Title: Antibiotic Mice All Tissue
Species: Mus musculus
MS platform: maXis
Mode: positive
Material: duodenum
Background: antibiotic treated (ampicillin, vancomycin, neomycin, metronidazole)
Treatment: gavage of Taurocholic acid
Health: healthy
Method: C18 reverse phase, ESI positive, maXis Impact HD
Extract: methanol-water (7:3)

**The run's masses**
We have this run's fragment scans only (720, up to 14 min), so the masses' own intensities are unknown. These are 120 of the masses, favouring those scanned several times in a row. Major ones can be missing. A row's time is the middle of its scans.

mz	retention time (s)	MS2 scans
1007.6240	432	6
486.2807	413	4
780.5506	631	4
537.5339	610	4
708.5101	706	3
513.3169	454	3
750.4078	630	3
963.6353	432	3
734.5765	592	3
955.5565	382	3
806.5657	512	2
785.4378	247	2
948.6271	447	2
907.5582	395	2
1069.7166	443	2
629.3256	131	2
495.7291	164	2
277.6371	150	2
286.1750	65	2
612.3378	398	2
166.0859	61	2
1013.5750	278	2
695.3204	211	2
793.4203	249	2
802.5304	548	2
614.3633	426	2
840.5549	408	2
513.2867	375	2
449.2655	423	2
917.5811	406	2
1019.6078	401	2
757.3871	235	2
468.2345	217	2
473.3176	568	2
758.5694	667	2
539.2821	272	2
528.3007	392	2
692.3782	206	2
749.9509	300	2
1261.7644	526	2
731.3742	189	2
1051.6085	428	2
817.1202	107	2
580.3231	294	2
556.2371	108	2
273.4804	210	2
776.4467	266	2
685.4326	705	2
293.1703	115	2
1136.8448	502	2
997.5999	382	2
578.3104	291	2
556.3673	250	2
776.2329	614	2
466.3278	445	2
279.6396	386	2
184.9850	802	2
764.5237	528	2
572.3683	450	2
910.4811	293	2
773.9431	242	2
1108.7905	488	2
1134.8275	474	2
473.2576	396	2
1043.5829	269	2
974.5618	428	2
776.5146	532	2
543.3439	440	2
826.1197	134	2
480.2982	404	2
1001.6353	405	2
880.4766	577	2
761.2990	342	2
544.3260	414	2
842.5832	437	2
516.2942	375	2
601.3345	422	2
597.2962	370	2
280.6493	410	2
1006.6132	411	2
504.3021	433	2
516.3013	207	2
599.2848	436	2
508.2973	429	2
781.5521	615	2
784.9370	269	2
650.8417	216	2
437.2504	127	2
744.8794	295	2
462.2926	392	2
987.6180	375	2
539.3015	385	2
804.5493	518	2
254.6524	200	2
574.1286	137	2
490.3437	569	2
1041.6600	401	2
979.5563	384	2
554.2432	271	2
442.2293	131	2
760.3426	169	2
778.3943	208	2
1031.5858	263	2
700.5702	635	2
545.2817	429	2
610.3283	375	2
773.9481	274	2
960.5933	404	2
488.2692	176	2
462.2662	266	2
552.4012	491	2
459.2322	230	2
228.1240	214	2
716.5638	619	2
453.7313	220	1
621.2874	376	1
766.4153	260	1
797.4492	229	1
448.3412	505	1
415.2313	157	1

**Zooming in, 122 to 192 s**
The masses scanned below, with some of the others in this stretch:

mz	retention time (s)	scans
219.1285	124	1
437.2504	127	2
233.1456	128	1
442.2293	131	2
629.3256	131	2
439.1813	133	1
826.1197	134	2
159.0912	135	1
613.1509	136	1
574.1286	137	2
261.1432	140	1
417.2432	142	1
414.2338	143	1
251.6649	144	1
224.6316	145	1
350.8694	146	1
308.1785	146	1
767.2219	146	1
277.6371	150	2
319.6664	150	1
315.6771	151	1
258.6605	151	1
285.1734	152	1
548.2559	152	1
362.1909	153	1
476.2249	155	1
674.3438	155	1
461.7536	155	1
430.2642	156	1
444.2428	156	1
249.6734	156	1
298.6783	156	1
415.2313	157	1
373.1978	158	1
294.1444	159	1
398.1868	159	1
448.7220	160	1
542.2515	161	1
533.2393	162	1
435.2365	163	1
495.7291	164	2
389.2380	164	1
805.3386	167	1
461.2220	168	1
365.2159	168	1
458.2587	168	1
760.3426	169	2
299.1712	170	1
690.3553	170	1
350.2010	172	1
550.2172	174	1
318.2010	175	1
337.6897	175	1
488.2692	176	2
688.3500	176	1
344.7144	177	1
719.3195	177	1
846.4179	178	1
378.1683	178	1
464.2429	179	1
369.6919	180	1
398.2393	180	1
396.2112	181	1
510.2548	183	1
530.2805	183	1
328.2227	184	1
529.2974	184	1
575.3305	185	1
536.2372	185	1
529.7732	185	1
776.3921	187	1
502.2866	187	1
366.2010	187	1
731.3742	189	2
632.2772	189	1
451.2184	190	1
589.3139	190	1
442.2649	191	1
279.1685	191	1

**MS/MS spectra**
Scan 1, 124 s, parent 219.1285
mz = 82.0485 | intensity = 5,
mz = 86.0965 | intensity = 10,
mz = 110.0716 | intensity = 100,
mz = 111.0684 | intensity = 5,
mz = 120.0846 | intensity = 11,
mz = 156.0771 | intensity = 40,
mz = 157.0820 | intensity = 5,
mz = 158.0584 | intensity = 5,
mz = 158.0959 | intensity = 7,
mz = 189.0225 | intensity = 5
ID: By mass alone: 86.0965 C5H12N+.

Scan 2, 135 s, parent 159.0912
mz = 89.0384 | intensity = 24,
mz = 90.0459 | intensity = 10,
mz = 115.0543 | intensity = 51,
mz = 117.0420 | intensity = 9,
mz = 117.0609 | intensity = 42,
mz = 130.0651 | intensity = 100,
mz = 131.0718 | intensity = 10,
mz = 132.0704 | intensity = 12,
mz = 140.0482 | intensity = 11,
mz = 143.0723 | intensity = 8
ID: Best ion formula, uncertain: C10H11N2+. This spectrum alone may not be enough to confirm it.
Assigned peaks:
89.0384 C7H5+ (C3H6N2 lost)
90.0459 C7H6+•
115.0543 C9H7+ (CH4N2 lost)
130.0651 C9H8N+ (CH3N lost)

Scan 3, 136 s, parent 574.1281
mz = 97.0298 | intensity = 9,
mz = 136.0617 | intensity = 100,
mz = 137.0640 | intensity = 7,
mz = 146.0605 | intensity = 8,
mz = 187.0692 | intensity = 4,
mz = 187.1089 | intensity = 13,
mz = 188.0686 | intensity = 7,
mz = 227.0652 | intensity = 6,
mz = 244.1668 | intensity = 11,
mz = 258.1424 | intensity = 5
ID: Likely formula C19H24N7O12P ([M+H]+, ion C19H25N7O12P+).
Assigned peaks:
136.0617 C5H6N5+
146.0605 C9H8NO+
Possible structures for C19H24N7O12P [M+H]+ (probability):
Nc1ncnc2c1ncn2C1OC(CO)C(OP(=O)(O)OCC2OC(n3ccc(=O)[nH]c3=O)C(O)C2O)C1O: 0.23
Uridylyladenosine, Nc1ncnc2c1ncn2C1OC(COP(=O)(O)OC2C(CO)OC(n3ccc(=O)[nH]c3=O)C2O)C(O)C1O: 0.09
Nc1ncnc2c1ncn2C1OC(COP(=O)(O)OCC2OC(n3ccc(=O)[nH]c3=O)C(O)C2O)C(O)C1O: 0.04
Nc1ncnc2c1ncn2C1OC(COP(=O)(O)OC2C(O)C(CO)OC2n2ccc(O)nc2=O)C(O)C1O: 0.04
Nc1ncnc2c1ncn2C1OC(CC(OP(=O)(O)O)C2OC(n3ccc(=O)[nH]c3=O)C(O)C2O)C(O)C1O: 0.04
other: 0.56

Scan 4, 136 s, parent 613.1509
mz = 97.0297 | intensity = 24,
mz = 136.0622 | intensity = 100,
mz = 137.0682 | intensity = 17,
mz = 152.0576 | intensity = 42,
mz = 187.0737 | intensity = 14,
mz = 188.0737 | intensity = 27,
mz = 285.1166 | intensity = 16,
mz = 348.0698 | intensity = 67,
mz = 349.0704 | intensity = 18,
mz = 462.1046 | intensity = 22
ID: Likely formula C20H25N10O11P ([M+H]+, ion C20H26N10O11P+). Class: Purine nucleotides.
Possible structures for C20H25N10O11P [M+H]+ (probability):
Nc1nc2c(ncn2C2OC(COP(=O)(O)OC3C(CO)OC(n4cnc5c(N)ncnc54)C3O)C(O)C2O)c(=O)[nH]1: 0.20
Nc1nc2c(ncn2C2OC(CO)C(OP(=O)(O)OCC3OC(n4cnc5c(N)ncnc54)C(O)C3O)C2O)c(=O)[nH]1: 0.17
Nc1nc2c(ncn2C2OC(CO)C(O)C2OP(=O)(O)OCC2OC(n3cnc4c(N)ncnc43)C(O)C2O)c(=O)[nH]1: 0.15
COC1OC(n2cnc3c(N)ncnc32)C(O)C1OP(=O)(O)OCC1OC(n2cnc3c(=O)[nH]c(N)nc32)C(O)C1O: 0.04
other: 0.44

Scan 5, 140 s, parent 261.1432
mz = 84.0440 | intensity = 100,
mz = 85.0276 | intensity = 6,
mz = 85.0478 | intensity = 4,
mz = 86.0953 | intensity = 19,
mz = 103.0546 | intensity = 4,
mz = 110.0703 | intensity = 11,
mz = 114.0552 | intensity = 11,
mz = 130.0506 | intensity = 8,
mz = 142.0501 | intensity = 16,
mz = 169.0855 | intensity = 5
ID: Likely gamma-Glutamylleucine, CC(C)CC(NC(=O)CCC(N)C(=O)O)C(=O)O or a close isomer (C11H20N2O5, [M+H]+). Class: Carboxylic acids and derivatives.
Assigned peaks:
84.0440 C4H6NO+
85.0276 C4H5O2+
86.0953 C5H12N+
114.0552 C5H8NO2+
130.0506 C5H8NO3+
142.0501 C6H8NO3+
169.0855 C9H13O3+ (C2H8N2O2 lost)
Possible structures for C11H20N2O5 [M+H]+ (probability):
gamma-Glutamylleucine, CC(C)CC(NC(=O)CCC(N)C(=O)O)C(=O)O: 0.45
gamma-Glu-Ile, CCC(C)C(NC(=O)CCC(N)C(=O)O)C(=O)O: 0.05
CC(C)CC(NC(CCC(N)=O)C(=O)O)C(=O)O: 0.04
Glu-Leu, CC(C)CC(NC(=O)C(N)CCC(=O)O)C(=O)O: 0.03
other: 0.43

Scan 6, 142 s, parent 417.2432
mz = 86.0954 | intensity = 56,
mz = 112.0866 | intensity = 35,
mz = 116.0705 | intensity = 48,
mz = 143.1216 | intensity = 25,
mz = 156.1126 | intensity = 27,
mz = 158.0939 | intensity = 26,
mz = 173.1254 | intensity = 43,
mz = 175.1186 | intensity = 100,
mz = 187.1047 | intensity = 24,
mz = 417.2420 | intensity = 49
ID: Likely formula C17H32N6O6 ([M+H]+, ion C17H33N6O6+). Class: Polypeptides. A better scan would help confirm this.
Assigned peaks:
86.0954 C5H12N+
112.0866 C5H10N3+
116.0705 C5H10NO2+
156.1126 C7H14N3O+
175.1186 C6H15N4O2+
417.2420 precursor

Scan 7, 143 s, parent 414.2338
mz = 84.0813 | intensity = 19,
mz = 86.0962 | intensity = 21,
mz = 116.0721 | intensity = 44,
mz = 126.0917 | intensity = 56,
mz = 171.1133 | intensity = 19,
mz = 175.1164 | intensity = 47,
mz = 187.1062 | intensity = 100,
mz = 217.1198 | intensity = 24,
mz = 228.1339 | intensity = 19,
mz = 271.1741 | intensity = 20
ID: By mass alone: 126.0917 C7H12NO+, 86.0962 C5H12N+, 84.0813 C5H10N+.

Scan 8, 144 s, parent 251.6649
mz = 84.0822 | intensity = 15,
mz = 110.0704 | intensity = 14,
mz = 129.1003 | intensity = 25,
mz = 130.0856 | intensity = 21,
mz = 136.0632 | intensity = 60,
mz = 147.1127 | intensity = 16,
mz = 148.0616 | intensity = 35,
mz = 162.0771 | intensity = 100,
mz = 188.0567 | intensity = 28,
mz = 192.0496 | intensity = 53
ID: Unknown.

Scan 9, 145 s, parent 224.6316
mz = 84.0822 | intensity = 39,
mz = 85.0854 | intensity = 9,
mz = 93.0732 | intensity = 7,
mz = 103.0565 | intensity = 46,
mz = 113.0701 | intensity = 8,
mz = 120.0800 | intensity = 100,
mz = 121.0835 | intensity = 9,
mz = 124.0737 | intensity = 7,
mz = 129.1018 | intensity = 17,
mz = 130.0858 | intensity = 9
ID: No annotation.

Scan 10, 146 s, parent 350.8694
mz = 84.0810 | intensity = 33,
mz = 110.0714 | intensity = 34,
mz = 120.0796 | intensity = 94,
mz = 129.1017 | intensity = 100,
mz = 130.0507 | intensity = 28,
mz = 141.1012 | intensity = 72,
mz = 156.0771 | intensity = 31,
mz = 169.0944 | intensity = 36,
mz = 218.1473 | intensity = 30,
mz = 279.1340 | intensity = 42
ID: By mass alone: 84.0810 C5H10N+.

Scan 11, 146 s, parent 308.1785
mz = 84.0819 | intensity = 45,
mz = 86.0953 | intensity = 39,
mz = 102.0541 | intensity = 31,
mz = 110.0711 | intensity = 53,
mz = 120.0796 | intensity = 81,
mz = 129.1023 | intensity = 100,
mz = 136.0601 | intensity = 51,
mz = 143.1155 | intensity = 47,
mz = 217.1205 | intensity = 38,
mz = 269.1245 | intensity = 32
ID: By mass alone: 129.1023 C6H13N2O+, 102.0541 C4H8NO2+, 86.0953 C5H12N+.

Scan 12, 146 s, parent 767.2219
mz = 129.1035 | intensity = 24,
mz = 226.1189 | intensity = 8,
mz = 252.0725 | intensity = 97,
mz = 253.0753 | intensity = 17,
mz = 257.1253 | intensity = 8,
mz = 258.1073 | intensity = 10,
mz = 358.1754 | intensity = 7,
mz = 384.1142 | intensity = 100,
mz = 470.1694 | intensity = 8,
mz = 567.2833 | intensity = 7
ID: Tentatively S-N6-succinyladenosine, O=C(O)CC(Nc1ncnc2c1ncn2C1OC(CO)C(O)C1O)C(=O)O (C14H17N5O8, [2M+H]+). Another ion of the same compound would help confirm this.
Assigned peaks:
226.1189 C10H16N3O3+

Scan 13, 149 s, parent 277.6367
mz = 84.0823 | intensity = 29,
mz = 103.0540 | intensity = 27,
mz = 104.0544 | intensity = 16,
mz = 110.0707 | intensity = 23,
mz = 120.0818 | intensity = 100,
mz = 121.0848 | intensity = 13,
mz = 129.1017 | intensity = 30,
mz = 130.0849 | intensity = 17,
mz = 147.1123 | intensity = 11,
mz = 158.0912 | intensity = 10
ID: No confident match or formula.

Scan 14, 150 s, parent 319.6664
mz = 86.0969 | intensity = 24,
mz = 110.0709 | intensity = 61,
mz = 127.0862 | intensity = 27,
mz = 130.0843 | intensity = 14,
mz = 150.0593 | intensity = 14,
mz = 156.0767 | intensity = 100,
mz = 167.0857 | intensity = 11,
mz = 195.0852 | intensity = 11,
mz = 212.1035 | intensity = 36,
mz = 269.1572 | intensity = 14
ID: By mass alone: 86.0969 C5H12N+.

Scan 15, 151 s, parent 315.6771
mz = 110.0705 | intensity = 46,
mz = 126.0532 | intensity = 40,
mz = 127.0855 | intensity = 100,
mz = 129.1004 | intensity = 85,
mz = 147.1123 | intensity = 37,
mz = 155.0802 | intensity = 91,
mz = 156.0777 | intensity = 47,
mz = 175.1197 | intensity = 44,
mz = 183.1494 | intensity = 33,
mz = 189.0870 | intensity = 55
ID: By mass alone: 110.0705 C5H8N3+.

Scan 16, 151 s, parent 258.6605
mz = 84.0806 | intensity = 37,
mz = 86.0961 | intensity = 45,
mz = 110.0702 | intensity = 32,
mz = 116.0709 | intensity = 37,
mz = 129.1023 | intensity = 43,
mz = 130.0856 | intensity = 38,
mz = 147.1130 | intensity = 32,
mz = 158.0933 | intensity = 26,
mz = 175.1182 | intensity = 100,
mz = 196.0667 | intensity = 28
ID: No confident match or formula.

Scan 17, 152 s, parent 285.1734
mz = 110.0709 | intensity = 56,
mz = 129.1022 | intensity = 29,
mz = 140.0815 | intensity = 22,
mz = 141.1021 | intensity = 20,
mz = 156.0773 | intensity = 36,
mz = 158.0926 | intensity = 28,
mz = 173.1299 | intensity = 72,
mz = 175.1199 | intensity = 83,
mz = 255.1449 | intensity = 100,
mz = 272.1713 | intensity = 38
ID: Unknown.

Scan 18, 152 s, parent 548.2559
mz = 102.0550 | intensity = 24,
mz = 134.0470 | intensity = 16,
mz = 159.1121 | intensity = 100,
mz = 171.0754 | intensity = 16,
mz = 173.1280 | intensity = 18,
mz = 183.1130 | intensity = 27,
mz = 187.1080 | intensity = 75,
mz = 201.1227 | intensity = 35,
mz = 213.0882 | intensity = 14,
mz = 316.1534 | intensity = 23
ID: By mass alone: 171.0754 C7H11N2O3+, 102.0550 C4H8NO2+.

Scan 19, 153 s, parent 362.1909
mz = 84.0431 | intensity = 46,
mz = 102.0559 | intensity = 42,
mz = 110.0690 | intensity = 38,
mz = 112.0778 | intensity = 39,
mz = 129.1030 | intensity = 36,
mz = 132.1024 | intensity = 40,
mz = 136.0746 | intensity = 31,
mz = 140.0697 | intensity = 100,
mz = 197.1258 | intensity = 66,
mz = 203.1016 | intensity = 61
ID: By mass alone: 132.1024 C6H14NO2+.

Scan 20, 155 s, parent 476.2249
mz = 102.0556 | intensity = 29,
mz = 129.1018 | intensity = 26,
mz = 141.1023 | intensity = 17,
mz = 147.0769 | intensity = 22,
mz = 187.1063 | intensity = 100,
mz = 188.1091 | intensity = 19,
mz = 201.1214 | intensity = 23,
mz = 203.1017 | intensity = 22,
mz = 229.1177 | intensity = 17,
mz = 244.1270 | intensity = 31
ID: By mass alone: 141.1023 C7H13N2O+, 102.0556 C4H8NO2+.

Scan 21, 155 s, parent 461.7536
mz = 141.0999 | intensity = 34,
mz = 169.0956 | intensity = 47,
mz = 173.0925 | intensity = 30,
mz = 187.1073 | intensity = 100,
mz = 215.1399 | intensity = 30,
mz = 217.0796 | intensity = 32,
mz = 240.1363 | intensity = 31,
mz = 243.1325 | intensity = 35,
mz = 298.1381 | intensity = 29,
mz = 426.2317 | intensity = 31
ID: No confident match or formula.

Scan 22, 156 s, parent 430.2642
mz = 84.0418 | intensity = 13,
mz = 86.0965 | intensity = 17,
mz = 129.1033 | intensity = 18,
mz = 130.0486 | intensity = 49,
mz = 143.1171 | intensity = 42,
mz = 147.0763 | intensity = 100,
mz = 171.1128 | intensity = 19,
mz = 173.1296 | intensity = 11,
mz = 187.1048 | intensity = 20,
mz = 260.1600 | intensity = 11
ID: Likely formula C19H35N5O6 ([M+H]+, ion C19H36N5O6+).
Assigned peaks:
86.0965 C5H12N+
130.0486 C5H8NO3+
143.1171 C7H15N2O+
147.0763 C5H11N2O3+
171.1128 C8H15N2O2+
260.1600 C11H22N3O4+

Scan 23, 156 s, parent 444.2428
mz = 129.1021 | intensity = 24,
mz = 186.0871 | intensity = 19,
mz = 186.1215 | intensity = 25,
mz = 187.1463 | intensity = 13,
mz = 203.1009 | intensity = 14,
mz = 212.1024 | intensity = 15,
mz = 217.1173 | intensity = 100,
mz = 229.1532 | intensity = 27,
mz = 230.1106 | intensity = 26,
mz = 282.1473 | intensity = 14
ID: Not annotated.

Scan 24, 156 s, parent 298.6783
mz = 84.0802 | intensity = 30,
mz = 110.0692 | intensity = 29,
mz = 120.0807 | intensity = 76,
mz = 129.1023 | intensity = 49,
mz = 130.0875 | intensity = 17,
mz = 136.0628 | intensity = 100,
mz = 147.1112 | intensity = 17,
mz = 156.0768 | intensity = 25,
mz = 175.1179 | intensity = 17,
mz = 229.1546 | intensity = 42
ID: By mass alone: 84.0802 C5H10N+.

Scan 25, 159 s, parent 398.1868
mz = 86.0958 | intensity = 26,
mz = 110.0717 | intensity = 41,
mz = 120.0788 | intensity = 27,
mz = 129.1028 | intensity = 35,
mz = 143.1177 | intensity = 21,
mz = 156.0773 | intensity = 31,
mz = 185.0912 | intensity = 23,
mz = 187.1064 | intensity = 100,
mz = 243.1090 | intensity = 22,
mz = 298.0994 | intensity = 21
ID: By mass alone: 129.1028 C6H13N2O+, 86.0958 C5H12N+.

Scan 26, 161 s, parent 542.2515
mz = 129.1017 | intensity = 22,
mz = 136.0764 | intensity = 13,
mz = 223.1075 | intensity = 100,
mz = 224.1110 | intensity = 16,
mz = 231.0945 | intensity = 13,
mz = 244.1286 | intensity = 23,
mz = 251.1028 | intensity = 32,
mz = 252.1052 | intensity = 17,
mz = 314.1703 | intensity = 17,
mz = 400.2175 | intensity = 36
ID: By mass alone: 136.0764 C8H10NO+.

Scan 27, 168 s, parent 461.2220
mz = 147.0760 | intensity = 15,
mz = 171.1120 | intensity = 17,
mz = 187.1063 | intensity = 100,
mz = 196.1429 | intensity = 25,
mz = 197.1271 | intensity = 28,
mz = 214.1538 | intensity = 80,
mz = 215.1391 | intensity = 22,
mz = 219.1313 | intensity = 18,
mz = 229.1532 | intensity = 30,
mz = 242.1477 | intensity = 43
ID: No annotation.

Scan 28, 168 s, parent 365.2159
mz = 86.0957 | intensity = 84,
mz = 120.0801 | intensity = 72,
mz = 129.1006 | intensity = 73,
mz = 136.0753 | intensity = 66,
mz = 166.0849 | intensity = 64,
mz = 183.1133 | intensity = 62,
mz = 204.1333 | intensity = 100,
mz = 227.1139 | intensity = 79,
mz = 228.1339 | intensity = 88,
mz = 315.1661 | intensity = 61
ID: The ion at 183.1133 would be the monomer if this is a proton-bound dimer. By mass alone: 120.0801 C8H10N+, 86.0957 C5H12N+.

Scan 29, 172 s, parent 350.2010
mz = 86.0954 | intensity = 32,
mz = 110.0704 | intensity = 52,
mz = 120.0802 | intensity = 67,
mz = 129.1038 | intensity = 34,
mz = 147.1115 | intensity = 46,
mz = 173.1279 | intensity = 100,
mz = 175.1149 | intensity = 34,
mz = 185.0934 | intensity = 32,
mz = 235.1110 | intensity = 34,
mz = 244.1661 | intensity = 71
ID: By mass alone: 147.1115 C6H15N2O2+, 120.0802 C8H10N+, 110.0704 C5H8N3+, 86.0954 C5H12N+.

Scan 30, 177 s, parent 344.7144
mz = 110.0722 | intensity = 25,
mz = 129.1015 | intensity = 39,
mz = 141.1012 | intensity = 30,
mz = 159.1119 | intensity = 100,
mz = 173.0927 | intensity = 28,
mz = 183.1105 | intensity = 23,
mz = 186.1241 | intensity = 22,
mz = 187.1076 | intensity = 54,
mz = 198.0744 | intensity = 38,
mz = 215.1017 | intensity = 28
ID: Unassigned.

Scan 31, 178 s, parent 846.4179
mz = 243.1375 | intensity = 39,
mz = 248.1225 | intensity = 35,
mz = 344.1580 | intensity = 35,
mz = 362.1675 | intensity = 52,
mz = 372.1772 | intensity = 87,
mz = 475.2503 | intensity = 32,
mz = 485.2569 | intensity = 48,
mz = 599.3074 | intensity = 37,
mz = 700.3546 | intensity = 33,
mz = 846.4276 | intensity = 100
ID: No annotation.

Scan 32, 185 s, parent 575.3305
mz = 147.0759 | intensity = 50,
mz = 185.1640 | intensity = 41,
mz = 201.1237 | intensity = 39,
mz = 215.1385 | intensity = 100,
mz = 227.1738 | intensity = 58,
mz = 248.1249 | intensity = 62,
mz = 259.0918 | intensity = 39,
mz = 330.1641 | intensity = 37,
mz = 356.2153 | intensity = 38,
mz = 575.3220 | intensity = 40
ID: No confident match or formula.

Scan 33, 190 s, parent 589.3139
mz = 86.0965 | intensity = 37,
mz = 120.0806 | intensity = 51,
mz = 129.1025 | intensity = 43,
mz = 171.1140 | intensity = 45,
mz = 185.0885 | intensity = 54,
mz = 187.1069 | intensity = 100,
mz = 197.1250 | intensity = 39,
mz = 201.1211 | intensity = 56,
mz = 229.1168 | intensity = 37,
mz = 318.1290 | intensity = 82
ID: By mass alone: 129.1025 C6H13N2O+, 120.0806 C8H10N+, 86.0965 C5H12N+.

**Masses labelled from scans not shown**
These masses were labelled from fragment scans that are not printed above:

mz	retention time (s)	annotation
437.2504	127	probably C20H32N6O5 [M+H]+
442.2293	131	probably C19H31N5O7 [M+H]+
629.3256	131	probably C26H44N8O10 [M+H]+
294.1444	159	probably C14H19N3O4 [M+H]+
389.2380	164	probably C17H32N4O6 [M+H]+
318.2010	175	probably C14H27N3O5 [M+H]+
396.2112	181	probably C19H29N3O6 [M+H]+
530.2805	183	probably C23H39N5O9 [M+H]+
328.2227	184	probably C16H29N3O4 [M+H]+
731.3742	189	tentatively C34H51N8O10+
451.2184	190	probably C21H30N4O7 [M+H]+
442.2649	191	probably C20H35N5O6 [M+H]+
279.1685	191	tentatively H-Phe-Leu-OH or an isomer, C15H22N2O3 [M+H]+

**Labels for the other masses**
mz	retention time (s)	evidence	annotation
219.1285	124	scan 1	no label
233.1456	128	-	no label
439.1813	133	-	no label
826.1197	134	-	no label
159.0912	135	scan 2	tentatively C10H11N2+
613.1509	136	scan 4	probably C20H25N10O11P [M+H]+
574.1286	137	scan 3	probably C19H24N7O12P [M+H]+
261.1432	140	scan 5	likely gamma-Glutamylleucine or an isomer, C11H20N2O5 [M+H]+
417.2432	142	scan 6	probably C17H32N6O6 [M+H]+
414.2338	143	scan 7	no label
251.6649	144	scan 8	no label
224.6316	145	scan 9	no label
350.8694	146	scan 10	no label
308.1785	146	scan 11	no label
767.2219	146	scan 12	tentatively S-N6-succinyladenosine, C14H17N5O8 [2M+H]+
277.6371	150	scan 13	no label
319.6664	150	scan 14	no label
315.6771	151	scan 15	no label
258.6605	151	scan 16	no label
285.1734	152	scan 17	no label
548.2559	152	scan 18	no label
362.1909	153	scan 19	no label
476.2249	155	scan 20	no label
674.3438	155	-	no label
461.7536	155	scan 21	no label
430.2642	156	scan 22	probably C19H35N5O6 [M+H]+
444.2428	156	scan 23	no label
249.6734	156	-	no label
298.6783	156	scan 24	no label
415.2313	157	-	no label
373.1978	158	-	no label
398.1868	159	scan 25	no label
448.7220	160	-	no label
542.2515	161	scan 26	no label
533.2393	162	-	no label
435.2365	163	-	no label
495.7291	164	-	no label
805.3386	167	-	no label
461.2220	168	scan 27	no label
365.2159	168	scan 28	no label
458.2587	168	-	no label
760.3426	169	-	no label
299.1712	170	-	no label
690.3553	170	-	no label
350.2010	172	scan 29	no label
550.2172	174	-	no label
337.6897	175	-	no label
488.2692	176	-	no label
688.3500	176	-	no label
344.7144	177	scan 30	no label
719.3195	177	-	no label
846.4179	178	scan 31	no label
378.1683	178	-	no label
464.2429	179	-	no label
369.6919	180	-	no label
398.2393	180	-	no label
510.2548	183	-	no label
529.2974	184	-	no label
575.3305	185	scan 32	no label
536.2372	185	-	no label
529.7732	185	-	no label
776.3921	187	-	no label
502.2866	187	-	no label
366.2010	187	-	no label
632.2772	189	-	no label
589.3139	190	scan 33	no label